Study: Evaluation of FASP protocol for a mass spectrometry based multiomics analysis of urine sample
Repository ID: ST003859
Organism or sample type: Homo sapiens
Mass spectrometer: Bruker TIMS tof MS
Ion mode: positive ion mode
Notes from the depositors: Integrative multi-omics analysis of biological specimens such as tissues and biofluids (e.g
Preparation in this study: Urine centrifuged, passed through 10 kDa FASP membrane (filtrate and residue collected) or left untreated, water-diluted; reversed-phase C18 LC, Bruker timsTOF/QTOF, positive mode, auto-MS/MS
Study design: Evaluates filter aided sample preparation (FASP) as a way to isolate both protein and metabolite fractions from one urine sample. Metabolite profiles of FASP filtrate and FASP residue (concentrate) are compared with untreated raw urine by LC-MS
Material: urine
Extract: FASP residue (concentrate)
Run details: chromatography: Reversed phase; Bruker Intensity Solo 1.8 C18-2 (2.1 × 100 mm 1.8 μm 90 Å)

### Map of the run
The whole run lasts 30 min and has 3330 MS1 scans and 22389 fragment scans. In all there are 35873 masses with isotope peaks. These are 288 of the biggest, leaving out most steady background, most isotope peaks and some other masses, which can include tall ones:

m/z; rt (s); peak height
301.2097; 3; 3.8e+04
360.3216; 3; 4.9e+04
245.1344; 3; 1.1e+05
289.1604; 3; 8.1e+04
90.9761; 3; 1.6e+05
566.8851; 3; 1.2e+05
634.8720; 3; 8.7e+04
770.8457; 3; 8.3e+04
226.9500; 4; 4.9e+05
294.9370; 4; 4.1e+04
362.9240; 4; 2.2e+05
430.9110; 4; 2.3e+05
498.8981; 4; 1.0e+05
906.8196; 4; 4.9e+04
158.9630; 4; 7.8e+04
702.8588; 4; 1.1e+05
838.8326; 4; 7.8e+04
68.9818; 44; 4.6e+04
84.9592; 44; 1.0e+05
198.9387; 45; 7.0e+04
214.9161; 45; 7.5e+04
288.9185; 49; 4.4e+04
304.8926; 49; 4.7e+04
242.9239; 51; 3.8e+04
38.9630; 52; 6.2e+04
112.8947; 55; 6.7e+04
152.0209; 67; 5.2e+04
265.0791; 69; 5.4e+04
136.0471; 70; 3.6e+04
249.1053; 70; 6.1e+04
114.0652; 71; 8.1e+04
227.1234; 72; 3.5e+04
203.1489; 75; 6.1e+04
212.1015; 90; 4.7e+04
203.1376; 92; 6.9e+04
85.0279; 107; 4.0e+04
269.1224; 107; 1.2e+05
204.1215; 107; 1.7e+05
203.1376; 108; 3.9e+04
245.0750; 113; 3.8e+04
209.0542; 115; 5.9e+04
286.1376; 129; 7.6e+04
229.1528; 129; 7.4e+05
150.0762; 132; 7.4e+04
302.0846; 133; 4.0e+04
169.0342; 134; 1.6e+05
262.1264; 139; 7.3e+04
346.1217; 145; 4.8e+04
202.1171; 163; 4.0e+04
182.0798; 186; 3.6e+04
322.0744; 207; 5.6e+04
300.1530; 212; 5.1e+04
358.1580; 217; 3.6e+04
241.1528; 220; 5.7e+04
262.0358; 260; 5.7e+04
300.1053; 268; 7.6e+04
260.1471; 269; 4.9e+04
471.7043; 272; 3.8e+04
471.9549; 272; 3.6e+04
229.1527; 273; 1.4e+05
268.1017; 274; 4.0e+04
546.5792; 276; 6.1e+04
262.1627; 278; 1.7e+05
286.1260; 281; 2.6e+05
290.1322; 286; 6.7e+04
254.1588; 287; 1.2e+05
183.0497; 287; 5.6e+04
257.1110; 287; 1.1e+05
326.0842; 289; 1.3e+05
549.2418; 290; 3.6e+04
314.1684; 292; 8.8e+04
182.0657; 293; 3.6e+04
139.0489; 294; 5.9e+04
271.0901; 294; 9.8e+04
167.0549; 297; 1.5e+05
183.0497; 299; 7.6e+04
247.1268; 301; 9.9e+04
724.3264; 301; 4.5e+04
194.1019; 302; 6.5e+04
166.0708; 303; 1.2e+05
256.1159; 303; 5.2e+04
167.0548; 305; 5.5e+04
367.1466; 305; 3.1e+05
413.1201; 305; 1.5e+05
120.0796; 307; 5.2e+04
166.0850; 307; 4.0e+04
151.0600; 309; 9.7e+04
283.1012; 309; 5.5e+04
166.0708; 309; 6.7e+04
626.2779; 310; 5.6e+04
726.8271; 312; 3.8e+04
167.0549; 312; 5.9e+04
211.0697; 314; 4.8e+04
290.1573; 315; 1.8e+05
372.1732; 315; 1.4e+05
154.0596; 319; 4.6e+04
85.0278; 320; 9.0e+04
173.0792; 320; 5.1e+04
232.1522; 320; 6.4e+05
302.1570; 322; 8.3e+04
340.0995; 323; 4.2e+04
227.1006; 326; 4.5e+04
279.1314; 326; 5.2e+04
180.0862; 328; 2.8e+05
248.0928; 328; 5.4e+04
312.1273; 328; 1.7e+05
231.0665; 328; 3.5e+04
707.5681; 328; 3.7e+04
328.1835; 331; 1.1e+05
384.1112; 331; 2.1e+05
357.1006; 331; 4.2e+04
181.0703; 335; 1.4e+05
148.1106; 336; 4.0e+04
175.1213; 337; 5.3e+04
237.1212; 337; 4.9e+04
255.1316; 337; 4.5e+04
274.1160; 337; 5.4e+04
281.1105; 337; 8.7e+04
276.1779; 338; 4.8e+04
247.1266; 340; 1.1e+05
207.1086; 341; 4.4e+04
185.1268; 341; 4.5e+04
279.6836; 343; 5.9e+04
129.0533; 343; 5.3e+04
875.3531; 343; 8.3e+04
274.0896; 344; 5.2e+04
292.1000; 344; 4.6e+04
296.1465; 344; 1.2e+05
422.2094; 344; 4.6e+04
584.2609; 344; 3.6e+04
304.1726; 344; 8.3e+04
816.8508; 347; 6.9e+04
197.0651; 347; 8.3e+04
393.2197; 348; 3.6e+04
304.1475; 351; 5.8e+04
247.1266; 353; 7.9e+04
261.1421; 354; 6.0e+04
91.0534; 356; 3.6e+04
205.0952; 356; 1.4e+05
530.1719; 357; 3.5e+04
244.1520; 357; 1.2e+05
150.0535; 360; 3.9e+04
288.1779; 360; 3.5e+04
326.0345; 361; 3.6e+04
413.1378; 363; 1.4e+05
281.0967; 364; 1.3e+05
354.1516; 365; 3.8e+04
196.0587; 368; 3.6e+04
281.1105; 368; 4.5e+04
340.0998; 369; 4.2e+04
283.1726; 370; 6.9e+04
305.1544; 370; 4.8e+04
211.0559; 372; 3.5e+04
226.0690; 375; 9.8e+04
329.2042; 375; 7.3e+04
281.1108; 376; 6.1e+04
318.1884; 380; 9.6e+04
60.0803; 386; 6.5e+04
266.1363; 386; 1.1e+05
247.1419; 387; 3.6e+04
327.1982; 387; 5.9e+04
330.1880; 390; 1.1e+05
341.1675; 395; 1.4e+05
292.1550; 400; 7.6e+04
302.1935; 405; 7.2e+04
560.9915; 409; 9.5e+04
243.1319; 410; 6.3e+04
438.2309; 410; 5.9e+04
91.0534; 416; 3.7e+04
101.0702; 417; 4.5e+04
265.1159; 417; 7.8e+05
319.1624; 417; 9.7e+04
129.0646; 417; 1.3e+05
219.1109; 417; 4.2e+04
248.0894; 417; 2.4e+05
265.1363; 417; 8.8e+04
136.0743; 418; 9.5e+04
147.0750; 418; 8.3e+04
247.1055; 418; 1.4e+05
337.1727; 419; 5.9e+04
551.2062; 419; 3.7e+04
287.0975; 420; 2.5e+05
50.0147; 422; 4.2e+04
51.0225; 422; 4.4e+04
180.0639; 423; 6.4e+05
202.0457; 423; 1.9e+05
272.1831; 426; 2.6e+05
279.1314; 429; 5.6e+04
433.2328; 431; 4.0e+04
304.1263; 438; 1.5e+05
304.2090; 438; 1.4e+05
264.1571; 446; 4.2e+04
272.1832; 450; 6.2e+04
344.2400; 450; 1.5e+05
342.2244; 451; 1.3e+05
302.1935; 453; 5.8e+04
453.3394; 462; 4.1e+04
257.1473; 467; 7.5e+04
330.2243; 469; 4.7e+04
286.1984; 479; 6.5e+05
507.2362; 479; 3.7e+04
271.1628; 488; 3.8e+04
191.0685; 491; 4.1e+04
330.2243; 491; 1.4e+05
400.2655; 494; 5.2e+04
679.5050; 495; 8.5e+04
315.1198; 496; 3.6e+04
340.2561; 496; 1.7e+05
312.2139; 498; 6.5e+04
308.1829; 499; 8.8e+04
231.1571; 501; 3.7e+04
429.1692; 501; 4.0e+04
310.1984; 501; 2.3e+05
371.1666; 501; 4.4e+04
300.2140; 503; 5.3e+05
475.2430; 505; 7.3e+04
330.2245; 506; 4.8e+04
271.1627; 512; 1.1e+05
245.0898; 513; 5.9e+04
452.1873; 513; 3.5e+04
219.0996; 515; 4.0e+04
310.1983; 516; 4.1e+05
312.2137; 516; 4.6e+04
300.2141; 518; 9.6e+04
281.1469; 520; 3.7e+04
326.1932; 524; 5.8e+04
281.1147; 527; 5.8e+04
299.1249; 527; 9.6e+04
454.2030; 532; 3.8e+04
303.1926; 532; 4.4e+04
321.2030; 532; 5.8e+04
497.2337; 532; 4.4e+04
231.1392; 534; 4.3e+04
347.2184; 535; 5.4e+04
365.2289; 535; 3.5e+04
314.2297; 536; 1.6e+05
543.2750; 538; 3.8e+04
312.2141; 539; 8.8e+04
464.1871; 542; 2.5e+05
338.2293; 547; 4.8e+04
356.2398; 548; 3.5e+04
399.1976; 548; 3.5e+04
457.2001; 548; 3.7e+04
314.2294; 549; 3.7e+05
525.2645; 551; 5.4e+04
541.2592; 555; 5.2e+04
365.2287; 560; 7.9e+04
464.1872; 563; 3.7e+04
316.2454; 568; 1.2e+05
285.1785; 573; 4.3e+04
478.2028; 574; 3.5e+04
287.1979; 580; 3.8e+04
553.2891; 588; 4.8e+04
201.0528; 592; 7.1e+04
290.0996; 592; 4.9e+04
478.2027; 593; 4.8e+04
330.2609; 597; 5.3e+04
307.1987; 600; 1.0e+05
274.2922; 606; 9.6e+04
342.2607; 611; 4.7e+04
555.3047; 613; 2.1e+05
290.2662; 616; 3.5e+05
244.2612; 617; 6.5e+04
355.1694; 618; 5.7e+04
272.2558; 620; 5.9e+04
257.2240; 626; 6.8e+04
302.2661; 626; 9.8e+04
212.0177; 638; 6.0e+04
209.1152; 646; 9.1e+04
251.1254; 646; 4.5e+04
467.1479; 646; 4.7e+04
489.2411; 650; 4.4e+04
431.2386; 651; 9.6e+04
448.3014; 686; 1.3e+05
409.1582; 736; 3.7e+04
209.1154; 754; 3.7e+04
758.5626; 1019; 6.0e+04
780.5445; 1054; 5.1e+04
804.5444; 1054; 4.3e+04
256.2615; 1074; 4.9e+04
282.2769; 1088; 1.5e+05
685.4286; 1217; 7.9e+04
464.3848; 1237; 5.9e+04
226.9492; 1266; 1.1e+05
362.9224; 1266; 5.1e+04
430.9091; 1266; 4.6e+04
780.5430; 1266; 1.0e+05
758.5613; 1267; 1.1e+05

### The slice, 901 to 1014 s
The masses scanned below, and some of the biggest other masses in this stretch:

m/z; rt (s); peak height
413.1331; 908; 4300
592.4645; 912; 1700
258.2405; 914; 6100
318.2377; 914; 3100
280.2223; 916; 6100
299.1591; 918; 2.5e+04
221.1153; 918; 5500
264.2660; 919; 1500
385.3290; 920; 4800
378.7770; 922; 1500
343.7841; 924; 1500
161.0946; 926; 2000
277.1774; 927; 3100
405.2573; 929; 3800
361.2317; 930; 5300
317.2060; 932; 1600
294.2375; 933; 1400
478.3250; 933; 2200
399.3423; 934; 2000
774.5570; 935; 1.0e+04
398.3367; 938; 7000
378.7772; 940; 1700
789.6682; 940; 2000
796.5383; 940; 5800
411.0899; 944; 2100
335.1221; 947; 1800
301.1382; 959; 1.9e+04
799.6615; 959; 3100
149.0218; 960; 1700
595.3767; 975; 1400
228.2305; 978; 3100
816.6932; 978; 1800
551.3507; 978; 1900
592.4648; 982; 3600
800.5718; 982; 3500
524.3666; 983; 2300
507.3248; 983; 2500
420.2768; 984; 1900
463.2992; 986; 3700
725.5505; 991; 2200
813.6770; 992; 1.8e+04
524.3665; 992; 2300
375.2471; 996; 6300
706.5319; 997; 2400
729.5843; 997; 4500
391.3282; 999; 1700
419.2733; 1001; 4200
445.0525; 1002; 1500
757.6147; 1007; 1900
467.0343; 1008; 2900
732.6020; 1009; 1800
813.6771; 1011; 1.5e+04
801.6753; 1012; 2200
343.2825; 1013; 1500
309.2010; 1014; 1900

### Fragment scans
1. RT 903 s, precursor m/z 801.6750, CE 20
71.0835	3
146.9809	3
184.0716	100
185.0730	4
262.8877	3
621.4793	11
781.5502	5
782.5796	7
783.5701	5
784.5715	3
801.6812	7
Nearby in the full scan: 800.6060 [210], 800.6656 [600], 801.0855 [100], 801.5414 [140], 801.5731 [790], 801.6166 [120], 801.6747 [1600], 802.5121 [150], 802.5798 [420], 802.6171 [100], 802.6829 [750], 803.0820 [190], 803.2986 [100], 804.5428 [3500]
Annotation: Tentatively the lipid SM 41:1;O2 (C46H93N2O6P, [M+H]+). The spectrum may be mixed.
Fragment ions: 801.6812 C46H94N2O6P+ precursor; 184.0716 C5H15NO4P+

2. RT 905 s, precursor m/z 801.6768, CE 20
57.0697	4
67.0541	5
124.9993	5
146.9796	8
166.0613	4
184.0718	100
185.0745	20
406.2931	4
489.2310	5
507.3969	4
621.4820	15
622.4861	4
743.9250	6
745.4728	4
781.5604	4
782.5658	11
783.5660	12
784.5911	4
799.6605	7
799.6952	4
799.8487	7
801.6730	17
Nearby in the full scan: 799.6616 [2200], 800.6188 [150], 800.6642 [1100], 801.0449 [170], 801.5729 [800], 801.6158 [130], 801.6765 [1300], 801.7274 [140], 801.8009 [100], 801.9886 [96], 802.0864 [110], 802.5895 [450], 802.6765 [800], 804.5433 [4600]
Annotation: Likely formula C46H93N2O6P ([M+H]+, ion C46H94N2O6P+). The spectrum may be mixed.
Fragment ions: 801.6730 C46H94N2O6P+ precursor; 184.0718 C5H15NO4P+; 166.0613 C5H13NO3P+; 124.9993 C2H6O4P+; 67.0541 C5H7+; 57.0697 C4H9+

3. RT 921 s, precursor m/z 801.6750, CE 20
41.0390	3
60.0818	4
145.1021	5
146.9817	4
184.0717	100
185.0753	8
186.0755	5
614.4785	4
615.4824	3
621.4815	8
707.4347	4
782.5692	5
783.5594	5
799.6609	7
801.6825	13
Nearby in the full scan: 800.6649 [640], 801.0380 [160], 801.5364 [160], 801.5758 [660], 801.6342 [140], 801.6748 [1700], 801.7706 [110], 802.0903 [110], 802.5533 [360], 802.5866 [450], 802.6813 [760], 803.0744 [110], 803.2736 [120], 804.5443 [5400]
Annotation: Tentatively the lipid SM 41:1;O2 (C46H93N2O6P, [M+H]+). The spectrum may be mixed.
Fragment ions: 801.6825 C46H94N2O6P+ precursor; 184.0717 C5H15NO4P+

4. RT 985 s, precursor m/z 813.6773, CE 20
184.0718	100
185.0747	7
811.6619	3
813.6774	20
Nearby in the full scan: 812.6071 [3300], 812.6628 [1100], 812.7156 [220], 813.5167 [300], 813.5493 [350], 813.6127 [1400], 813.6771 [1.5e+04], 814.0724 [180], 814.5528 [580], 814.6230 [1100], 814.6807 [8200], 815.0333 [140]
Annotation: Lipid: SM 42:2;O2 (C47H93N2O6P, [M+H]+). Only the total of carbons and double bonds is known.
Fragment ions: 813.6774 C47H94N2O6P+ precursor; 184.0718 C5H15NO4P+

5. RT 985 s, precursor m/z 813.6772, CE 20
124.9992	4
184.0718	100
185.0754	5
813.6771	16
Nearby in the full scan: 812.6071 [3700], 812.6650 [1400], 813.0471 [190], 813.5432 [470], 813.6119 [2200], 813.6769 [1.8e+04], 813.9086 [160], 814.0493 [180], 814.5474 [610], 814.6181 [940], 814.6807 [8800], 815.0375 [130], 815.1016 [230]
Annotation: Lipid: SM 42:2;O2 (C47H93N2O6P, [M+H]+).
Fragment ions: 813.6771 C47H94N2O6P+ precursor; 184.0718 C5H15NO4P+; 124.9992 C2H6O4P+

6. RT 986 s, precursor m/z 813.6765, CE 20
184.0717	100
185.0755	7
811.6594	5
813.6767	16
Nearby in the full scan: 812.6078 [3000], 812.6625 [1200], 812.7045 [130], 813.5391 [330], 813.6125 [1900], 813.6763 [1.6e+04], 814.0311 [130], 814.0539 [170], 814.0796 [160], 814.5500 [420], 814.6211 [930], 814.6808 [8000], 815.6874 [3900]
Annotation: Likely formula C47H93N2O6P ([M+H]+, ion C47H94N2O6P+).
Fragment ions: 813.6767 C47H94N2O6P+ precursor; 184.0717 C5H15NO4P+

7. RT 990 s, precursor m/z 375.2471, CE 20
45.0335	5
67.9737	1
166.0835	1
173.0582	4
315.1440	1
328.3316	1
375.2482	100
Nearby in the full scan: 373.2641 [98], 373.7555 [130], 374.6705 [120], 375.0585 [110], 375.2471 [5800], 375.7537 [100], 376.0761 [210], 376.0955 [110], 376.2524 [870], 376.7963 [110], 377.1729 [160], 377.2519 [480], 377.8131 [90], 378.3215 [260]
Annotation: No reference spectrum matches. No confident formula. Low-mass fragments fit 45.0335 C2H5O+.

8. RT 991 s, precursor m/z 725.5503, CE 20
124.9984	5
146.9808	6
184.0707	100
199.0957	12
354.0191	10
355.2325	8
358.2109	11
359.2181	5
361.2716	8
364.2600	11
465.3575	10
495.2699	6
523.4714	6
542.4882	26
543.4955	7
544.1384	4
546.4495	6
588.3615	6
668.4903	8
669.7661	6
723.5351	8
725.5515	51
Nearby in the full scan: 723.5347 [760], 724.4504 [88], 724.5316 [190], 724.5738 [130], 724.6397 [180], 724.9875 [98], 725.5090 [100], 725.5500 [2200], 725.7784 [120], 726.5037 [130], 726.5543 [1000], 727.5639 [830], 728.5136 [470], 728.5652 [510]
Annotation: Ion formula probably C41H78N2O6P+. A better scan would help confirm this.

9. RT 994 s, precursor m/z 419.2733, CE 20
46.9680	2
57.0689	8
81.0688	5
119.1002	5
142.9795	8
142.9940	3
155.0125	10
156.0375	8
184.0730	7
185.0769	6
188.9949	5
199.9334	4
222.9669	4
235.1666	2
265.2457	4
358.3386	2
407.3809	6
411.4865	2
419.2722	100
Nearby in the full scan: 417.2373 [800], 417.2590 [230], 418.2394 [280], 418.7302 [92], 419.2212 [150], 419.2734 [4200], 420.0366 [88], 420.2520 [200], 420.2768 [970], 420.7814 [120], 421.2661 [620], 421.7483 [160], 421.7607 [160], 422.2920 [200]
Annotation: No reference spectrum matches. No confident formula. Low-mass fragments fit 81.0688 C6H9+, 57.0689 C4H9+.

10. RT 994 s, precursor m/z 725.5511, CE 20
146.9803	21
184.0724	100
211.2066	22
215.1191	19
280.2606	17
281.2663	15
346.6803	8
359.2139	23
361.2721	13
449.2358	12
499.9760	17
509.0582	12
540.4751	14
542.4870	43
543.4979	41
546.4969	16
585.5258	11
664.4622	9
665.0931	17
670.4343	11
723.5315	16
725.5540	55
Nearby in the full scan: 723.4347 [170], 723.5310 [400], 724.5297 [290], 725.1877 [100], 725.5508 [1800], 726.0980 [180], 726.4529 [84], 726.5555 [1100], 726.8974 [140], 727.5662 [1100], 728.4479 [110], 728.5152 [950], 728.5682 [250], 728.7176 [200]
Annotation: Ion formula probably C41H78N2O6P+. A better scan would help confirm this.

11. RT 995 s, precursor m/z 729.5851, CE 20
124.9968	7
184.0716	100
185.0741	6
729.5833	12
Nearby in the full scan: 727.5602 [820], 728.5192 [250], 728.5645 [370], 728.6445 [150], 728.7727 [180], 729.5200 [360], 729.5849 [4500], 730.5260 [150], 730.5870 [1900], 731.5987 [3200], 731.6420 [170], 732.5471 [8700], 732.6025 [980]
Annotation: Lipid: SM 36:2;O2 (C41H81N2O6P, [M+H]+).
Fragment ions: 729.5833 C41H82N2O6P+ precursor; 184.0716 C5H15NO4P+; 124.9968 C4HN2O3+

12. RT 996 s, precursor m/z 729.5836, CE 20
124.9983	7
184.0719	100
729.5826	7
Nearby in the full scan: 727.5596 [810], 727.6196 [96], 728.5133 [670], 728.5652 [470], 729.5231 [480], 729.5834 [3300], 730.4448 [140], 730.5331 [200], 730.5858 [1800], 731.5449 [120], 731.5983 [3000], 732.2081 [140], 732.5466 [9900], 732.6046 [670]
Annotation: Fragments are those of a sphingomyelin. Mass fits SM 36:2;O2, C41H81N2O6P, as [M+H]+.
Fragment ions: 729.5826 C41H82N2O6P+ precursor; 184.0719 C5H15NO4P+; 124.9983 C2H6O4P+

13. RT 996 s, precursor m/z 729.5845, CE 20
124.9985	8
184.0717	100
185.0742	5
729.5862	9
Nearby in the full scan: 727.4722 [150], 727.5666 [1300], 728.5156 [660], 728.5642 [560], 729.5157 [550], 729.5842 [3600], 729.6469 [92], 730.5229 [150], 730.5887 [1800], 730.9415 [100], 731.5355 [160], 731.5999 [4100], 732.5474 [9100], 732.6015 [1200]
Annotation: SM 36:2;O2, C41H81N2O6P, [M+H]+; sphingomyelin by its class-specific fragments.
Fragment ions: 729.5862 C41H82N2O6P+ precursor; 184.0717 C5H15NO4P+; 124.9985 C2H6O4P+

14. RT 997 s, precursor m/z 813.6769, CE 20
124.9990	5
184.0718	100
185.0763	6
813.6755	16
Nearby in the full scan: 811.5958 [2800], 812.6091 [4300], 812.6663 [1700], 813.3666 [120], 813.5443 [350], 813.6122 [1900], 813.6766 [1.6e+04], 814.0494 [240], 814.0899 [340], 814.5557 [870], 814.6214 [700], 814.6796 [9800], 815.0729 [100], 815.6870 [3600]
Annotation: SM 42:2;O2, C47H93N2O6P, [M+H]+; sphingomyelin by its class-specific fragments.
Fragment ions: 813.6755 C47H94N2O6P+ precursor; 184.0718 C5H15NO4P+; 124.9990 C2H6O4P+

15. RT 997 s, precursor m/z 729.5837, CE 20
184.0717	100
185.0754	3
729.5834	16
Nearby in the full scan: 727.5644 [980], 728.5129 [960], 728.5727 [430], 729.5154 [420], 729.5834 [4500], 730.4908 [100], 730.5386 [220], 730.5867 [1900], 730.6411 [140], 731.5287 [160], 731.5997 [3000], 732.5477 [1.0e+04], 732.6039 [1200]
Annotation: SM 36:2;O2, C41H81N2O6P, [M+H]+; sphingomyelin by its class-specific fragments.
Fragment ions: 729.5834 C41H82N2O6P+ precursor; 184.0717 C5H15NO4P+

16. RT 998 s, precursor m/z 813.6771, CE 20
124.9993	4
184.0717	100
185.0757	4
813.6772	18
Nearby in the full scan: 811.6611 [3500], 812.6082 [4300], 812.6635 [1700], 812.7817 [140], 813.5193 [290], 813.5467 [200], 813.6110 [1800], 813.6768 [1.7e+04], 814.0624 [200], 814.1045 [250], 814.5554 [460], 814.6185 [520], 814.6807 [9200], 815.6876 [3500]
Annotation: Level 3: SM 42:2;O2 | C47H93N2O6P | [M+H]+.
Fragment ions: 813.6772 C47H94N2O6P+ precursor; 184.0717 C5H15NO4P+

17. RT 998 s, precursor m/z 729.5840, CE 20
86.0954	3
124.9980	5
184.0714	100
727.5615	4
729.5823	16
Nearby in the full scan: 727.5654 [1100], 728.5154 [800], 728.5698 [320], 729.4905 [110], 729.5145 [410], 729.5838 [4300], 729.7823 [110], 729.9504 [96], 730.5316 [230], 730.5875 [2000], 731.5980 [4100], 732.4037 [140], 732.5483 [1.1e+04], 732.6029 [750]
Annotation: Lipid: SM 36:2;O2 (C41H81N2O6P, [M+H]+).
Fragment ions: 729.5823 C41H82N2O6P+ precursor; 184.0714 C5H15NO4P+

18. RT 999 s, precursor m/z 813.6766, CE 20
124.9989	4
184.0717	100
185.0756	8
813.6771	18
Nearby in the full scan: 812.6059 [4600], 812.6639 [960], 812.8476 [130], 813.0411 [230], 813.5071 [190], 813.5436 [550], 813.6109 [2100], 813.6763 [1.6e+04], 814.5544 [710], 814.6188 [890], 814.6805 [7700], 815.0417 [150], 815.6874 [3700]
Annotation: Lipid: SM 42:2;O2 (C47H93N2O6P, [M+H]+).
Fragment ions: 813.6771 C47H94N2O6P+ precursor; 184.0717 C5H15NO4P+

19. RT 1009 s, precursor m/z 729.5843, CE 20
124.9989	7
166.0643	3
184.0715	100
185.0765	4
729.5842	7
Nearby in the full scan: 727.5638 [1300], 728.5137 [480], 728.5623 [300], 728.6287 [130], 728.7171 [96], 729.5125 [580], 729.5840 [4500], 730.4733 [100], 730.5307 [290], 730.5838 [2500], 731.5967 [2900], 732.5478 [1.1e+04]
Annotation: Level 3: SM 36:2;O2 | C41H81N2O6P | [M+H]+. Only the total of carbons and double bonds is known.
Fragment ions: 729.5842 C41H82N2O6P+ precursor; 184.0715 C5H15NO4P+; 124.9989 C2H6O4P+

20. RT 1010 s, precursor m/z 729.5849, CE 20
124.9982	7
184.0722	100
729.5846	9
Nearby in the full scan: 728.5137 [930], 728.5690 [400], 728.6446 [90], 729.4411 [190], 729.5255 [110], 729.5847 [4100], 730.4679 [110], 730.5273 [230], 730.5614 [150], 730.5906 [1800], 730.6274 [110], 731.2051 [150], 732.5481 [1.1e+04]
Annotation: Lipid: SM 36:2;O2 (C41H81N2O6P, [M+H]+).
Fragment ions: 729.5846 C41H82N2O6P+ precursor; 184.0722 C5H15NO4P+

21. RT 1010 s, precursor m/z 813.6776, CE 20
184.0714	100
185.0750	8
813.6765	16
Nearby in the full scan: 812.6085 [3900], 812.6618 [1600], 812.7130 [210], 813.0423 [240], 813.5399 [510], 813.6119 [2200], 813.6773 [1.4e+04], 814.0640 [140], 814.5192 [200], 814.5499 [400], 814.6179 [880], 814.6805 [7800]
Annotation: Lipid: SM 42:2;O2 (C47H93N2O6P, [M+H]+). Only the total of carbons and double bonds is known.
Fragment ions: 813.6765 C47H94N2O6P+ precursor; 184.0714 C5H15NO4P+

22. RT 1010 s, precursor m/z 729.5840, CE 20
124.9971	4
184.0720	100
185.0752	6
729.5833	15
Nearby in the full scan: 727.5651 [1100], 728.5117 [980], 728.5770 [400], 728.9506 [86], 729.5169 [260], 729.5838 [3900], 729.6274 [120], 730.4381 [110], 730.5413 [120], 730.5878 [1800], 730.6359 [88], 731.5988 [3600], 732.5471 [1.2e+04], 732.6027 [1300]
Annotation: Lipid: SM 36:2;O2 (C41H81N2O6P, [M+H]+).
Fragment ions: 729.5833 C41H82N2O6P+ precursor; 184.0720 C5H15NO4P+

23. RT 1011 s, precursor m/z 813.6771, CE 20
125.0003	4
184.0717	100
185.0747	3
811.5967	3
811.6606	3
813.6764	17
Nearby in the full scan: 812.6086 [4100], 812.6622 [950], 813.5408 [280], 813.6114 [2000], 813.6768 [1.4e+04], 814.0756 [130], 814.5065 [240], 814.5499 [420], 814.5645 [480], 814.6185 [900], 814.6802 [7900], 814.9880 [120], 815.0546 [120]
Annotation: Likely formula C47H93N2O6P ([M+H]+, ion C47H94N2O6P+).
Fragment ions: 813.6764 C47H94N2O6P+ precursor; 184.0717 C5H15NO4P+

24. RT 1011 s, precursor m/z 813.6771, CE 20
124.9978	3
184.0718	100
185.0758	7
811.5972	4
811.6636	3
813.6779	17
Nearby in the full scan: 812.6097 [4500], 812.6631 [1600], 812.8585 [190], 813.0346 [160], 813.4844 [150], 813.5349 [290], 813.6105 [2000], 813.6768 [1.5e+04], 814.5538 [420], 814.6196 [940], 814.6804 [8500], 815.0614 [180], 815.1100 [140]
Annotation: Lipid: SM 42:2;O2 (C47H93N2O6P, [M+H]+). Sum composition; the individual chains are not resolved.
Fragment ions: 813.6779 C47H94N2O6P+ precursor; 184.0718 C5H15NO4P+

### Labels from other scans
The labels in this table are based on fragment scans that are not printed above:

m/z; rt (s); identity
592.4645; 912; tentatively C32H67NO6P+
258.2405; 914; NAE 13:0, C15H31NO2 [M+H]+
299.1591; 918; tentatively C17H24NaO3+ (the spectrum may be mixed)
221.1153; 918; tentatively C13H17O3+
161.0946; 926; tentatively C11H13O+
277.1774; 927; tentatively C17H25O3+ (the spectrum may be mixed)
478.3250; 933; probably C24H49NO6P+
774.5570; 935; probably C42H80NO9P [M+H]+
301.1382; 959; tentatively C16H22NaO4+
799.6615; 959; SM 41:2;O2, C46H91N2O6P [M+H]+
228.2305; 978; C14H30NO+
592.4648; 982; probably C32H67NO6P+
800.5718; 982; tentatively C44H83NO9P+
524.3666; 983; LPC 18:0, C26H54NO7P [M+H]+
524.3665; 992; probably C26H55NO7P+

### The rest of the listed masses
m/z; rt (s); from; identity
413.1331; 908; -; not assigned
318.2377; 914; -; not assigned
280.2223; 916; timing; probably [M+Na]+ of the molecule that gives 258.2405 (NAE 13:0)
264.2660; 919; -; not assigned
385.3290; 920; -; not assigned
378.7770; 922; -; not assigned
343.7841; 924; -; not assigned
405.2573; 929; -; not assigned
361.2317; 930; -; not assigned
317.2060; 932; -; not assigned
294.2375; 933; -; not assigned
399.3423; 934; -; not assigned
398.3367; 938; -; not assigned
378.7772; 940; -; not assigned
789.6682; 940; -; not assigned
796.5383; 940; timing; probably [M+Na]+ of the molecule that gives 774.5570 (C42H80NO9P)
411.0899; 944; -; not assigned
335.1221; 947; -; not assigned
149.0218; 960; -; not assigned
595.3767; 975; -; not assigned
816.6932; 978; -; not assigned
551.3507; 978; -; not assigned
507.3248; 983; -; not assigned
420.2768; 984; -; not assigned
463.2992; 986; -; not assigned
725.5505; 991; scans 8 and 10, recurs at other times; tentatively C41H78N2O6P+ (perhaps background, or a peak's tail)
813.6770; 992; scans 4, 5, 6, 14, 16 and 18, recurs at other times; SM 42:2;O2, C47H93N2O6P [M+H]+ (perhaps background, or a peak's tail)
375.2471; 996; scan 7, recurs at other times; not assigned (perhaps background, or a peak's tail)
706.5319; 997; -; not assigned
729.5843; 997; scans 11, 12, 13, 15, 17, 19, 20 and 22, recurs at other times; SM 36:2;O2, C41H81N2O6P [M+H]+ (perhaps background, or a peak's tail)
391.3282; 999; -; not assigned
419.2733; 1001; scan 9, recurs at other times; not assigned (perhaps background, or a peak's tail)
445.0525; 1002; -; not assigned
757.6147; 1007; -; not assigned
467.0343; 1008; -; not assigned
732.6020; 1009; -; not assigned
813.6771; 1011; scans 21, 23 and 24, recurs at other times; SM 42:2;O2, C47H93N2O6P [M+H]+ (perhaps background, or a peak's tail)
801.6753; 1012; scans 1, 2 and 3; tentatively SM 41:1;O2, C46H93N2O6P [M+H]+ (the spectrum may be mixed)
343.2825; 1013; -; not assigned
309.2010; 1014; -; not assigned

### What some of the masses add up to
- At 914 s, 2 masses probably come from one molecule, NAE 13:0 (C15H31NO2): 258.2405 [M+H]+ and 280.2223 [M+Na]+.
- At 935 s, 2 masses probably come from one molecule, C42H80NO9P: 774.5570 [M+H]+ and 796.5383 [M+Na]+.